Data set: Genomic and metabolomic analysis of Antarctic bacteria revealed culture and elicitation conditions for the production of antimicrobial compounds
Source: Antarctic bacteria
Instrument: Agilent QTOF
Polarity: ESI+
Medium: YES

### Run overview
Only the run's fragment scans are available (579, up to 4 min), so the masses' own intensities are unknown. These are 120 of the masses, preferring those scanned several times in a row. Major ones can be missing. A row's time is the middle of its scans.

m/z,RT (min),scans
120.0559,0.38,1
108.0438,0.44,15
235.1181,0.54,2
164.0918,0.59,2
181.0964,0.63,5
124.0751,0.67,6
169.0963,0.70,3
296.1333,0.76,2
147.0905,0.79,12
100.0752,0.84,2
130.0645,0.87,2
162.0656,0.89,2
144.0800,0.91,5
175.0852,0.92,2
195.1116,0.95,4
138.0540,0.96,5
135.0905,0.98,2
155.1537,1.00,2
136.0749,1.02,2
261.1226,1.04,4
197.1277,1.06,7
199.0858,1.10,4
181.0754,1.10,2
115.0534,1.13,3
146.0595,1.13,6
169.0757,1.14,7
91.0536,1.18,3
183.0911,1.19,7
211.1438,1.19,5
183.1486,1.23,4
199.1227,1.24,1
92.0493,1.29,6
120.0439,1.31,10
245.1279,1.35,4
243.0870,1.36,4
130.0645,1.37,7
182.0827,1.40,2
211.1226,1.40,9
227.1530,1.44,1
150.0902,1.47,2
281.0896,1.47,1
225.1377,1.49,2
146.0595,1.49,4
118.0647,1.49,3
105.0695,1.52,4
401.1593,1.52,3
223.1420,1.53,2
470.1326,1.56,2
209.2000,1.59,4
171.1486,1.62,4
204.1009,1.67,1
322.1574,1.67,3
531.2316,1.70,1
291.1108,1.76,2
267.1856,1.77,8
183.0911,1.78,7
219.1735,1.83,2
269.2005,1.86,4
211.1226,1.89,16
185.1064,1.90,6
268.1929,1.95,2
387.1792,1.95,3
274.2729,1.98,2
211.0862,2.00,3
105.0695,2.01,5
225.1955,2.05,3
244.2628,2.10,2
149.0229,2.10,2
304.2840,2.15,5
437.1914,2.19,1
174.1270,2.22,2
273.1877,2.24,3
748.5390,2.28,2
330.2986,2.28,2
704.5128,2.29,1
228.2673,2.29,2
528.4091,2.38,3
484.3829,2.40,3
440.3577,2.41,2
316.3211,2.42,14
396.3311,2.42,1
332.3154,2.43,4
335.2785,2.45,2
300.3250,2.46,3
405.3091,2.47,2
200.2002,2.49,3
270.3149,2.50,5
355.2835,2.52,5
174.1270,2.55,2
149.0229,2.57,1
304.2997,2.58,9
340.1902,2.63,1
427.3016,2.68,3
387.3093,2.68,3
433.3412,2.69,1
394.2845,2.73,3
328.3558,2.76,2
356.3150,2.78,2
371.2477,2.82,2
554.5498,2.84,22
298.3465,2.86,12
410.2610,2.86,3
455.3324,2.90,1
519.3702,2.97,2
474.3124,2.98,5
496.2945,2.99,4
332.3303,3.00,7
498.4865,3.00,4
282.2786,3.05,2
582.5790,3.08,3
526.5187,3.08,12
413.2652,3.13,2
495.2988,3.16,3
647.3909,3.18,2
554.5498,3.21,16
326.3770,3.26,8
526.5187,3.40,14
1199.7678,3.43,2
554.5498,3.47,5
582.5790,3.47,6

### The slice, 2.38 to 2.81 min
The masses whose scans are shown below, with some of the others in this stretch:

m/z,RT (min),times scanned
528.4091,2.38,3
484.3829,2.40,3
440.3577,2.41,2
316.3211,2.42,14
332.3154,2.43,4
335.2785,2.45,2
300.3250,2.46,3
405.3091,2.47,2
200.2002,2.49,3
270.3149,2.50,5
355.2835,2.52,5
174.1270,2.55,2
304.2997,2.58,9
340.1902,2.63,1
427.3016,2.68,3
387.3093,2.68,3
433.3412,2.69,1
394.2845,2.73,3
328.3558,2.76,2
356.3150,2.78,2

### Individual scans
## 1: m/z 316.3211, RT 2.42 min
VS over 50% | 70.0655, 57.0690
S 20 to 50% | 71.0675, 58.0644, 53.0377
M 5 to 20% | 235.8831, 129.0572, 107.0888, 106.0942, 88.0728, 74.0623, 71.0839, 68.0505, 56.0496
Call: The ion is C19H42NO2+. Class: Fatty Acyls.
Peaks:
53.0377 = C4H5+
57.0690 = C4H9+
71.0839 = C5H11+

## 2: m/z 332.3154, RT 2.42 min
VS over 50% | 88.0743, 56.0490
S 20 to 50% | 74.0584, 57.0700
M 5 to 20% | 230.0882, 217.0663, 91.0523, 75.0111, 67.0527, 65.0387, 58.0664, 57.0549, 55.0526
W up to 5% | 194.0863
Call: The ion is C19H42NO3+. Class: Organonitrogen compounds.
Peaks:
55.0526 = C4H7+
56.0490 = C3H6N+
57.0700 = C4H9+
58.0664 = C3H8N+
65.0387 = C5H5+
67.0527 = C5H7+
74.0584 = C3H8NO+
88.0743 = C4H10NO+
Structure candidates for C19H41NO3 [M+H]+, most likely first:
CCCCCCCCCCCCCCC[N+]([O-])(CCO)CCO (in silico): 0.13
2-[3-dodecoxypropyl(2-hydroxyethyl)amino]ethanol, CCCCCCCCCCCCOCCCN(CCO)CCO: 0.04
CCCCCCCCCCCCCCOCN(CCO)CCO (in silico): 0.03
not listed: 0.80

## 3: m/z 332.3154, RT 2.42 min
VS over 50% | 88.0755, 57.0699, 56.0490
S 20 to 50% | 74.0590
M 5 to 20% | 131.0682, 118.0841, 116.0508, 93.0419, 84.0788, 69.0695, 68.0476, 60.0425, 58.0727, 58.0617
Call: The ion is C19H42NO3+.
Peaks:
56.0490 = C3H6N+
57.0699 = C4H9+
69.0695 = C5H9+
74.0590 = C3H8NO+
88.0755 = C4H10NO+
131.0682 = C6H11O3+
Structure candidates for C19H41NO3 [M+H]+, most likely first:
CCCCCCCCCCCCCCC[N+]([O-])(CCO)CCO (in silico): 0.13
2-[3-dodecoxypropyl(2-hydroxyethyl)amino]ethanol, CCCCCCCCCCCCOCCCN(CCO)CCO: 0.04
CCCCCCCCCCCCCCOCN(CCO)CCO (in silico): 0.03
not listed: 0.80

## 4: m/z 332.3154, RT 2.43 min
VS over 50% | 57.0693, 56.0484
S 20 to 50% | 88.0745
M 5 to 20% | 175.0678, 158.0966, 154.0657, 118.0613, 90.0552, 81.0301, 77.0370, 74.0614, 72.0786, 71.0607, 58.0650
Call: The ion is C19H42NO3+. Class: Organonitrogen compounds.
Peaks:
56.0484 = C3H6N+
57.0693 = C4H9+
58.0650 = C3H8N+
74.0614 = C3H8NO+
77.0370 = C6H5+
88.0745 = C4H10NO+
90.0552 = C3H8NO2+
Structure candidates for C19H41NO3 [M+H]+, most likely first:
CCCCCCCCCCCCCCC[N+]([O-])(CCO)CCO (in silico): 0.13
2-[3-dodecoxypropyl(2-hydroxyethyl)amino]ethanol, CCCCCCCCCCCCOCCCN(CCO)CCO: 0.04
CCCCCCCCCCCCCCOCN(CCO)CCO (in silico): 0.03
not listed: 0.80

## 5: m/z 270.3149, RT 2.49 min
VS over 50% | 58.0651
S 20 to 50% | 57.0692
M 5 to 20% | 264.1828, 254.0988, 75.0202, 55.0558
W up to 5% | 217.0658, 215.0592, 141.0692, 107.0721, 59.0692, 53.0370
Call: The ion is C18H40N+. Class: Organonitrogen compounds.
Peaks:
57.0692 = C4H9+
58.0651 = C3H8N+
Structure candidates, most likely first:
Dimethyldioctylammonium, CCCCCCCC[N+](C)(C)CCCCCCCC as [M]+: 0.10
N,N-dimethylhexadecan-1-amine, CCCCCCCCCCCCCCCCN(C)C as [M+H]+: 0.08
not listed: 0.82

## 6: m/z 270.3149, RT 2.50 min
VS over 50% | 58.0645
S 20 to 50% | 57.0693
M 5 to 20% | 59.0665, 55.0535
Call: The ion is C18H40N+. Class: Organonitrogen compounds.
Peaks:
55.0535 = C4H7+
57.0693 = C4H9+
58.0645 = C3H8N+
Structure candidates, most likely first:
Dimethyldioctylammonium, CCCCCCCC[N+](C)(C)CCCCCCCC as [M]+: 0.10
N,N-dimethylhexadecan-1-amine, CCCCCCCCCCCCCCCCN(C)C as [M+H]+: 0.08
not listed: 0.82

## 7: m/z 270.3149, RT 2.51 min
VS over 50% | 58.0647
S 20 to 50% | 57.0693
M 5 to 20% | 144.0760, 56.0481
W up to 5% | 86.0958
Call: The ion is C18H40N+. Class: Organonitrogen compounds.
Peaks:
57.0693 = C4H9+
58.0647 = C3H8N+
86.0958 = C5H12N+ (loss of C13H28)
Structure candidates for C18H40N [M]+, most likely first:
Dimethyldioctylammonium, CCCCCCCC[N+](C)(C)CCCCCCCC: 0.13
not listed: 0.87

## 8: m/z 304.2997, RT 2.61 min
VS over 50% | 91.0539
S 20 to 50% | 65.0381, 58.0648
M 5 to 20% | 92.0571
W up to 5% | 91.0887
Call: [M]+ of C21H38N: Benzododecinium, CCCCCCCCCCCC[N+](C)(C)Cc1ccccc1, or an isomer much like it. Class: Benzene and substituted derivatives.
Peaks:
58.0648 = C3H8N+
65.0381 = C5H5+
91.0539 = C7H7+

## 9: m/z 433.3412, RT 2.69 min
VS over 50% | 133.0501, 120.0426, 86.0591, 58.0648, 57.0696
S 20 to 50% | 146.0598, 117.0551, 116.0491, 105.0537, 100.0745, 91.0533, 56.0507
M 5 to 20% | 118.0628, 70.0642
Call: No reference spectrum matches. No confident formula. By mass alone: 105.0537 C4H9O3+, 86.0591 C4H8NO+, 70.0642 C4H8N+, 58.0648 C3H8N+, 57.0696 C4H9+, 56.0507 C3H6N+. Often a marker: 70.0642 (proline immonium); isomers are possible.

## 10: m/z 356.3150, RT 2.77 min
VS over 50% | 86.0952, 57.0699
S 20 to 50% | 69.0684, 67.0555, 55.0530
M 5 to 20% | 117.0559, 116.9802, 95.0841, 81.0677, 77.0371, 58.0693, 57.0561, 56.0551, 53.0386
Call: C21H42NO3+; most likely C21H41NO3 as [M+H]+. No structure assigned.
Peaks:
53.0386 = C4H5+
55.0530 = C4H7+
57.0699 = C4H9+
67.0555 = C5H7+
69.0684 = C5H9+
77.0371 = C6H5+
86.0952 = C5H12N+
95.0841 = C7H11+
117.0559 = C5H9O3+

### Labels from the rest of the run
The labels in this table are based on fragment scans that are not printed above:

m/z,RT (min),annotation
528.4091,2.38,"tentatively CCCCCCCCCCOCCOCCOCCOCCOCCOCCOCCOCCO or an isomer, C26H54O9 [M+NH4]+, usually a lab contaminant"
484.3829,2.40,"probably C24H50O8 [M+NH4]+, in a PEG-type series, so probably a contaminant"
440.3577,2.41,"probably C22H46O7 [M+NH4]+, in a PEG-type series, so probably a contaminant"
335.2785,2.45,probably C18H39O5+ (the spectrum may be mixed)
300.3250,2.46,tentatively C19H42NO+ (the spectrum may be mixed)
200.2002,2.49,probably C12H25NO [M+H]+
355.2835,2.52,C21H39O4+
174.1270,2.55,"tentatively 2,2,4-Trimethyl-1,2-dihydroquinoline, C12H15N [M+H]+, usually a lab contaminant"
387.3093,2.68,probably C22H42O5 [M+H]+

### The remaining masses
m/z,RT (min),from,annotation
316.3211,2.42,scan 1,C19H42NO2+
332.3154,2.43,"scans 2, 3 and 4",C19H42NO3+
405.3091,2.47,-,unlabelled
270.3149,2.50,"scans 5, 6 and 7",C18H40N+
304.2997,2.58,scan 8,"Benzododecinium or an isomer, C21H38N [M]+, usually a lab contaminant"
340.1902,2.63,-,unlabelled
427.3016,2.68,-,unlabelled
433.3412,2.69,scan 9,unlabelled
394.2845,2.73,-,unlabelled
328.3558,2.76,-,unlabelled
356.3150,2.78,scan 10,probably C21H41NO3 [M+H]+